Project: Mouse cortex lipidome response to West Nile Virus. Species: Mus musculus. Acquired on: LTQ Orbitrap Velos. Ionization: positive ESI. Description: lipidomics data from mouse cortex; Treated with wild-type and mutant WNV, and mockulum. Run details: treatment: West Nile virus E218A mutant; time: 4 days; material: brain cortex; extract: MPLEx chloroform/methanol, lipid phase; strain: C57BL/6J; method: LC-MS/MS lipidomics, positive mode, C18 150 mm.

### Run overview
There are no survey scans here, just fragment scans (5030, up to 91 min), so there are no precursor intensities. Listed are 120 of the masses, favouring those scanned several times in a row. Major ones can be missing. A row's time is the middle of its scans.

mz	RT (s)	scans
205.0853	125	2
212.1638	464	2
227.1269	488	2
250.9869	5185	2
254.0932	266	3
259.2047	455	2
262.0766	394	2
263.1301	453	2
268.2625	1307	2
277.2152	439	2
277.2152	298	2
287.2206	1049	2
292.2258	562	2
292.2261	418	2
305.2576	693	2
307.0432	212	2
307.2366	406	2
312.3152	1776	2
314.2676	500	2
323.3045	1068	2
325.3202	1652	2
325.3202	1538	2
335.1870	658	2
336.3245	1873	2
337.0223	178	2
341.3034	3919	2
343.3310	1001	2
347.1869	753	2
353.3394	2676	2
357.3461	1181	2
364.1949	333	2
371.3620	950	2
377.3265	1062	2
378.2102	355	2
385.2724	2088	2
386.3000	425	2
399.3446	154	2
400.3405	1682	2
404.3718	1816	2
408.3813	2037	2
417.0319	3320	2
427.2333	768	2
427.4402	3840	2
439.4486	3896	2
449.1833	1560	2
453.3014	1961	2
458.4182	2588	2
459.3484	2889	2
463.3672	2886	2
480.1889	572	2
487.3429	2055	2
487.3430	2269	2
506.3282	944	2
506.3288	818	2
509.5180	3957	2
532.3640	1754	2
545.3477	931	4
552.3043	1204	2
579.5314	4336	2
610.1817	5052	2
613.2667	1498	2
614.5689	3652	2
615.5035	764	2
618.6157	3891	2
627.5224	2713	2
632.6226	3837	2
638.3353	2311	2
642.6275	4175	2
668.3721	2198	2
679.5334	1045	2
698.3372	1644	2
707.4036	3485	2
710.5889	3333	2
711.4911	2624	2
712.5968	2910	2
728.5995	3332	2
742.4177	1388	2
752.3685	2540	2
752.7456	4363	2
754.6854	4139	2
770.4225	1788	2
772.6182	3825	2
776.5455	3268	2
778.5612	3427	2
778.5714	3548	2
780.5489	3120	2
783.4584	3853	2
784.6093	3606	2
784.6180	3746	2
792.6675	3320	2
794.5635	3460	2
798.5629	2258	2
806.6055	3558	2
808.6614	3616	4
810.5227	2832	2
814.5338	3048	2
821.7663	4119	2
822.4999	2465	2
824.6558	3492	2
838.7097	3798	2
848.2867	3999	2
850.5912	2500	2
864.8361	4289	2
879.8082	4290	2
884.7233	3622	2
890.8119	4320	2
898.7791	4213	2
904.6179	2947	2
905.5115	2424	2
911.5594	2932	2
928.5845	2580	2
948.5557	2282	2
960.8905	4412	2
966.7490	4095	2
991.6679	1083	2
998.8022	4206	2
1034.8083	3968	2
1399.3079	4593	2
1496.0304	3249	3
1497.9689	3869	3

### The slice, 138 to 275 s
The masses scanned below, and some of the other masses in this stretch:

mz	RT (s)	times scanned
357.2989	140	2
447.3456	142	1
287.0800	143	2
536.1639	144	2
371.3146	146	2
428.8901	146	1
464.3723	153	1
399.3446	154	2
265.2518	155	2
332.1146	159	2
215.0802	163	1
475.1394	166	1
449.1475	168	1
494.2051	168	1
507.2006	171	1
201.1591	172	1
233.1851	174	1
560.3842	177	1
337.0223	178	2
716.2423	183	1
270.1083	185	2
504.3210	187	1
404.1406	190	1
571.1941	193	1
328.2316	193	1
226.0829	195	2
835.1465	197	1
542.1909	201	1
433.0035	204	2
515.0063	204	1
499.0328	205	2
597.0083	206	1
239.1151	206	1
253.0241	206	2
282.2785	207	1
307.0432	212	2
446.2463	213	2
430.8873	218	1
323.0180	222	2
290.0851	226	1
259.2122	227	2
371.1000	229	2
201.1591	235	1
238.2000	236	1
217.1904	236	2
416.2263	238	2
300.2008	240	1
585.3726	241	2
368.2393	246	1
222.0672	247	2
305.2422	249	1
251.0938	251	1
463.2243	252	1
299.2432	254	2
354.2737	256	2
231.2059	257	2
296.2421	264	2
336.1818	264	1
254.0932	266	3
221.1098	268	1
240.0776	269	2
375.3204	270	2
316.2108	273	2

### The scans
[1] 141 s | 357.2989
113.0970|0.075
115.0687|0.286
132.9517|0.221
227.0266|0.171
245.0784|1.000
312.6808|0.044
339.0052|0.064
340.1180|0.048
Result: The ion is C21H41O4+. This scan alone may not settle the call. Some main peaks are unassigned, so the spectrum may be mixed.

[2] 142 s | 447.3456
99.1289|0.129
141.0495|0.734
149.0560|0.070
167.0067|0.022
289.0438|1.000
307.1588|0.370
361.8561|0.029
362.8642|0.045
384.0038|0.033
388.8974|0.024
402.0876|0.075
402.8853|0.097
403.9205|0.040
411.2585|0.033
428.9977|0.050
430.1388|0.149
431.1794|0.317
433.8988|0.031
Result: Tentative composition C28H47O4+. This scan alone may not settle the call. Some main peaks are unassigned, so the spectrum may be mixed.

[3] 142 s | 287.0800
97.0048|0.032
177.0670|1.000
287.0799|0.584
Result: Tentative composition C9H21O6P2+. Confidence 0.67.
Peak formulas, by exact mass:
  177.0670 = C7H14O3P+
  287.0799 = precursor
Possible structures for C9H20O6P2 [M+H]+ (probability):
  CCC1(COP(C)(=O)OC)COP(C)(=O)OC1 0.29
  none of these 0.71

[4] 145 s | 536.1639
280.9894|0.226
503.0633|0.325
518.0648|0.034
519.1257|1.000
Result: Likely siloxane background ion. This scan alone may not settle the call. Confidence 0.93.

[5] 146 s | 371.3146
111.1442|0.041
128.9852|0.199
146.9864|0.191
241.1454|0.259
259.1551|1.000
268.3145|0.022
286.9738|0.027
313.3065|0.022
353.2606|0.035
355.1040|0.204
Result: The ion is C22H43O4+. This scan alone may not settle the call. Some main peaks are unassigned, so the spectrum may be mixed.

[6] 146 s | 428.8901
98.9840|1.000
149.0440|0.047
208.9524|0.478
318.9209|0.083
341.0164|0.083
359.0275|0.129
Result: Likely Tris(1,3-dichloro-2-propyl) phosphate, O=P(OC(CCl)CCl)(OC(CCl)CCl)OC(CCl)CCl or a close isomer (C9H15Cl6O4P, [M+H]+). Confidence 0.77. Class: Organic phosphoric acids and derivatives.
Peak formulas, by exact mass:
  208.9524 = C3H8Cl2O4P+
Possible structures for C9H15Cl6O4P [M+H]+ (probability):
  Tris(1,3-dichloro-2-propyl) phosphate, O=P(OC(CCl)CCl)(OC(CCl)CCl)OC(CCl)CCl 0.40
  none of these 0.60

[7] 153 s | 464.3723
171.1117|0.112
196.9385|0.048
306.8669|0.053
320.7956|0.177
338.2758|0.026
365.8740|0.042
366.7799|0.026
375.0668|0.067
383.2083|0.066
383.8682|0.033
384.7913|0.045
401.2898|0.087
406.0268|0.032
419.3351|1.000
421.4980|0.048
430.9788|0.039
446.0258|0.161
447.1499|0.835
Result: Tentative composition C28H50NO4+. This scan alone may not settle the call. Some main peaks are unassigned, so the spectrum may be mixed.

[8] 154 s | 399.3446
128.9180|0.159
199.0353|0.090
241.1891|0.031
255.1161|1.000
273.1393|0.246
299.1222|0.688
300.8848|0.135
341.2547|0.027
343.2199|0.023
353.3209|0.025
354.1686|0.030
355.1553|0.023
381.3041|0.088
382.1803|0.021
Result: The ion is C24H47O4+. This scan alone may not settle the call. Some main peaks are unassigned, so the spectrum may be mixed.

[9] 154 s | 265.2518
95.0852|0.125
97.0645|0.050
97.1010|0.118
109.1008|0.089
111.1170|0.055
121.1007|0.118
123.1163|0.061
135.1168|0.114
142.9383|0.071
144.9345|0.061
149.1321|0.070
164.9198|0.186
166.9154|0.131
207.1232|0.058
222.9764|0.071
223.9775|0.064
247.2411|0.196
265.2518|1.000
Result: The ion is C18H33O+. Confidence 1.00.
Peak formulas, by exact mass:
  95.0852 = C7H11+
  97.0645 = C6H9O+
  97.1010 = C7H13+
  109.1008 = C8H13+
  111.1170 = C8H15+
  121.1007 = C9H13+
  123.1163 = C9H15+
  135.1168 = C10H15+
  149.1321 = C11H17+
  247.2411 = C18H31+ loss of H2O
  265.2518 = precursor

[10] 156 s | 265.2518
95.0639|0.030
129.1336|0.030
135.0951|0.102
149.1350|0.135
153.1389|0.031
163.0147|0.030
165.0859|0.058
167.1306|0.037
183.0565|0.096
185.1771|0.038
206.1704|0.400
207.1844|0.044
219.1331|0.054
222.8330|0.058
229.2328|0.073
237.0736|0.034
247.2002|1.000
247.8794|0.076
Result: The ion is C18H33O+. This scan alone may not settle the call. Some main peaks are unassigned, so the spectrum may be mixed.

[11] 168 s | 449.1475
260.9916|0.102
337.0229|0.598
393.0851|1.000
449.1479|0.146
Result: Tentative composition C19H31O8P2+. This scan alone may not settle the call. Confidence 0.71.
Peak formulas, by exact mass:
  260.9916 = C5H11O8P2+
  337.0229 = C11H15O8P2+
  393.0851 = C15H23O8P2+ loss of C4H8
  449.1479 = precursor
Possible structures for C19H30O8P2 [M+H]+ (probability):
  CC(C)(C)c1ccc(OP2(=O)OCC3(COP(=O)(O)OC3)CO2)c(C(C)(C)C)c1 0.32
  none of these 0.68

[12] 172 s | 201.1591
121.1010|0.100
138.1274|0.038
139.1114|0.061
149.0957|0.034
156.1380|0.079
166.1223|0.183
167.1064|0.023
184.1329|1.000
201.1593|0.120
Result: Tentatively decanediamide, NC(=O)CCCCCCCCC(N)=O or a related isomer (C10H20N2O2, [M+H]+). Confidence 0.50. Class: Fatty Acyls.
Peak formulas, by exact mass:
  121.1010 = C9H13+
  139.1114 = C9H15O+ loss of CH6N2O
  156.1380 = C9H18NO+ loss of CH3NO
  166.1223 = C10H16NO+ loss of H2O + NH3
  184.1329 = C10H18NO2+ loss of NH3
  201.1593 = precursor
Possible structures for C10H20N2O2 [M+H]+ (probability):
  decanediamide, NC(=O)CCCCCCCCC(N)=O 0.38
  2-methylnonanediamide, CC(CCCCCCC(N)=O)C(N)=O 0.03
  none of these 0.59

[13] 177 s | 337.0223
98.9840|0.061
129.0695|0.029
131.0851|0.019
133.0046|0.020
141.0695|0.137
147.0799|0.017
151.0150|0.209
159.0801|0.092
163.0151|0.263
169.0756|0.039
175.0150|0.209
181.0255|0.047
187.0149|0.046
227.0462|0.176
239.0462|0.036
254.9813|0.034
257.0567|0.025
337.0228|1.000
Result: Probably not a sample metabolite as such: calcium adduct ion, CaC13H13O8+. Confidence 0.56.

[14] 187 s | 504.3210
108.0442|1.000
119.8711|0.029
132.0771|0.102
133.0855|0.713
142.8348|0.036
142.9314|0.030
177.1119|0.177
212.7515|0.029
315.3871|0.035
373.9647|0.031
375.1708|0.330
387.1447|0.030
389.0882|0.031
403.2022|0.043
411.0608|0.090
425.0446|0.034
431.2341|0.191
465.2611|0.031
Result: Small ions: 133.0855 C6H13O3+, 108.0442 C6H6NO+. Often a marker: 133.0855 (polyethylene glycol unit); isomers are possible. Tentative formulas, best first: C29H47NO4P+ 0.27. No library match.

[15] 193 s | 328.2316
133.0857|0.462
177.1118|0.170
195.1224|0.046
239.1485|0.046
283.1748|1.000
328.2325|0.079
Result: Likely formula C14H30O7 ([M+NH4]+, ion C14H34NO7+). Confidence 0.81. Class: Organooxygen compounds.
Peak formulas, by exact mass:
  133.0857 = C6H13O3+
  177.1118 = C8H17O4+
  195.1224 = C8H19O5+
  239.1485 = C10H23O6+ loss of C4H11NO
  283.1748 = C12H27O7+ loss of C2H7N
  328.2325 = precursor
Possible structures for C14H30O7 [M+NH4]+ (probability):
  CCOCCOCCOCCOCCOCCOCCO 0.29
  none of these 0.71

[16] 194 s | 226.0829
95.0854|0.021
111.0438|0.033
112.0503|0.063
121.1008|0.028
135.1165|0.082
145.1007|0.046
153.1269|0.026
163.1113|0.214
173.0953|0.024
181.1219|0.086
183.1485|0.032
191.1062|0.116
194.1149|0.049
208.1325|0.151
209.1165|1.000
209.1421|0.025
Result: Small ions: 112.0503 C4H6N3O+. No confident formula. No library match.

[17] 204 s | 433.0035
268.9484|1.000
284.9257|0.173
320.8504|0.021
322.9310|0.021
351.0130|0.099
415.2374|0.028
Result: Probably not a sample metabolite as such: salt cluster ion, C10H15O10Na6+. This scan alone may not settle the call. Confidence 0.85.

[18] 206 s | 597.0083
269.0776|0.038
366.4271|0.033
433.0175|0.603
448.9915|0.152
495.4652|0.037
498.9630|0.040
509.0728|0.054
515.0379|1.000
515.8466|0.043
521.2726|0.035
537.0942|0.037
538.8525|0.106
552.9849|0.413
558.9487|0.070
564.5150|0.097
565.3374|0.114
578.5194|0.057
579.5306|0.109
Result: Probably not a sample metabolite as such: salt cluster ion, C14H21O14Na8+. This scan alone may not settle the call. Confidence 0.92.

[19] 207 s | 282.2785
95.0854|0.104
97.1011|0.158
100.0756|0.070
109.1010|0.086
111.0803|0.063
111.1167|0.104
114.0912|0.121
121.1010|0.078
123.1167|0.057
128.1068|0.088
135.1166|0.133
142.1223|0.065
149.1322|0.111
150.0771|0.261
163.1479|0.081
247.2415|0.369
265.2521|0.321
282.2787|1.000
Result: A weak lead: FA 18:1 amide, C18H35NO, [M+H]+. Confidence 0.61.
Peak formulas, by exact mass:
  95.0854 = C7H11+
  97.1011 = C7H13+
  100.0756 = C5H10NO+
  109.1010 = C8H13+
  111.0803 = C7H11O+
  111.1167 = C8H15+
  114.0912 = C6H12NO+
  121.1010 = C9H13+
  123.1167 = C9H15+
  128.1068 = C7H14NO+
  135.1166 = C10H15+
  142.1223 = C8H16NO+
  149.1322 = C11H17+
  247.2415 = C18H31+ loss of H2O + NH3
  265.2521 = C18H33O+ loss of NH3
  282.2787 = precursor

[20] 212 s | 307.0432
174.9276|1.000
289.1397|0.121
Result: Tentative composition C14H11O8+. This scan alone may not settle the call. Some main peaks are unassigned, so the spectrum may be mixed.

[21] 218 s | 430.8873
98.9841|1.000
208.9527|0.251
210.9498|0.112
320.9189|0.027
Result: Likely inorganic or metal-containing ion. Confidence 0.80.

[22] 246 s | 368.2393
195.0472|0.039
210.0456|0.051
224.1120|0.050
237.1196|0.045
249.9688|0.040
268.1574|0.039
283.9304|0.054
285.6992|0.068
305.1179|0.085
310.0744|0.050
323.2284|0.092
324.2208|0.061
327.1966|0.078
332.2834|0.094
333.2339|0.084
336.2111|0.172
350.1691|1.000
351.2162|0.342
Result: Tentative composition C18H35NNaO5+. This ion alone may not settle the call.

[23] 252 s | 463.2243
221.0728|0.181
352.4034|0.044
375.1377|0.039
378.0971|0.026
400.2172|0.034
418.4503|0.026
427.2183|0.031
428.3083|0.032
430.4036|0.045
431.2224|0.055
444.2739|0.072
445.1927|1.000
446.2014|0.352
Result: Tentative formulas, best first: C26H37Cl2N2O+ 0.10. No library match.

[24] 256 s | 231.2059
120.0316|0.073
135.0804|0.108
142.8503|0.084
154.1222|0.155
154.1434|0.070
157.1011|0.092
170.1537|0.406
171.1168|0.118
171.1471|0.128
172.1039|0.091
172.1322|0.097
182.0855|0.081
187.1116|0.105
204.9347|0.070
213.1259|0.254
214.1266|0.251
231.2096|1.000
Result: Tentative composition C12H27N2O2+. This scan alone may not settle the call.

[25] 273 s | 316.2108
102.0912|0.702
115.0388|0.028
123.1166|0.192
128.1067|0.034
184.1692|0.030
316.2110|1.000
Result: Likely formula C16H29NO5 ([M+H]+, ion C16H30NO5+). Confidence 0.90. Class: Fatty Acyls.
Peak formulas, by exact mass:
  102.0912 = C5H12NO+
  123.1166 = C9H15+
  128.1067 = C7H14NO+
  184.1692 = C11H22NO+
  316.2110 = precursor
Possible structures for C16H29NO5 [M+H]+ (probability):
  COC(=O)CCC(=O)OCCN1C(C)(C)CC(O)CC1(C)C 0.11
  CC1(C)CC(OC(=O)CCCC(=O)O)CC(C)(C)N1CCO (in silico) 0.03
  COC(=O)CCC(=O)OC1CC(C)(C)N(CCO)C(C)(C)C1 (in silico) 0.03
  none of these 0.83

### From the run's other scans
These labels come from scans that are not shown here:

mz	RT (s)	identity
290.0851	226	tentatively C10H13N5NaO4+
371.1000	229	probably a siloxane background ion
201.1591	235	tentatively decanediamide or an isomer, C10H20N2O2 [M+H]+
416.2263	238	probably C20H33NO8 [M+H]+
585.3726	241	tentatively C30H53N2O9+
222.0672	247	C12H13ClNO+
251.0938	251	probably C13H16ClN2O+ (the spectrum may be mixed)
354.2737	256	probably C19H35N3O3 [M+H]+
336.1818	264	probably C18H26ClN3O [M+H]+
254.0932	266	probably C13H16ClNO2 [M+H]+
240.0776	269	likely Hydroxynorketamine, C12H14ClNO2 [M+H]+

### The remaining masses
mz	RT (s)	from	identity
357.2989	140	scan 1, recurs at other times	probably C21H41O4+ (the spectrum may be mixed) (perhaps background, or a peak's tail)
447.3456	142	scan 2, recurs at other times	tentatively C28H47O4+ (the spectrum may be mixed) (perhaps background, or a peak's tail)
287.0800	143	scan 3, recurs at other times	tentatively C9H21O6P2+ (perhaps background, or a peak's tail)
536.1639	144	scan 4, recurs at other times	probably a siloxane background ion (perhaps background, or a peak's tail)
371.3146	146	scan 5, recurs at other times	probably C22H43O4+ (the spectrum may be mixed) (perhaps background, or a peak's tail)
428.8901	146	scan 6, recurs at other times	likely Tris(1,3-dichloro-2-propyl) phosphate or an isomer, C9H15Cl6O4P [M+H]+, usually a lab contaminant (perhaps background, or a peak's tail)
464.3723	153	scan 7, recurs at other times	tentatively C28H50NO4+ (the spectrum may be mixed) (perhaps background, or a peak's tail)
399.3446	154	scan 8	probably C24H47O4+ (the spectrum may be mixed)
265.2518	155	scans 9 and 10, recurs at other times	C18H33O+ (perhaps background, or a peak's tail)
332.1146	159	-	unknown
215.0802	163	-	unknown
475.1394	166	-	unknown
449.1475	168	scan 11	tentatively C19H31O8P2+
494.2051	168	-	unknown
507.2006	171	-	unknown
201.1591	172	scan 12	tentatively decanediamide or an isomer, C10H20N2O2 [M+H]+
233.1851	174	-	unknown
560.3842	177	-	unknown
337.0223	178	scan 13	probably a calcium adduct ion
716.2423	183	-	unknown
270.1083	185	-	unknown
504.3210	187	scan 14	unknown
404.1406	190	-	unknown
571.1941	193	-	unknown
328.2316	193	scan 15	probably C14H30O7 [M+NH4]+
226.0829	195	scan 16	unknown
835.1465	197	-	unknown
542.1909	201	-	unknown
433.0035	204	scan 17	probably a salt cluster ion
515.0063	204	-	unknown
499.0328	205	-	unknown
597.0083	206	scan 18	probably a salt cluster ion
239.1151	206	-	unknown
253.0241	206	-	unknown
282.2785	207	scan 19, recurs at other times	tentatively FA 18:1 amide, C18H35NO [M+H]+, usually a lab contaminant (perhaps background, or a peak's tail)
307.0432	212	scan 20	tentatively C14H11O8+ (the spectrum may be mixed)
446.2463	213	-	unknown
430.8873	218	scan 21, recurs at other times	probably an inorganic or metal-containing ion (perhaps background, or a peak's tail)
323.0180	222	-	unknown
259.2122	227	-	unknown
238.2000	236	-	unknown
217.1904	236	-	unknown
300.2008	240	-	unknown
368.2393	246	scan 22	tentatively C18H35NNaO5+
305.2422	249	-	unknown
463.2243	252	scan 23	unknown
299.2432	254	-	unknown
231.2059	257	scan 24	tentatively C12H27N2O2+
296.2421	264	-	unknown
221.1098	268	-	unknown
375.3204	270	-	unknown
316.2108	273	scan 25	probably C16H29NO5 [M+H]+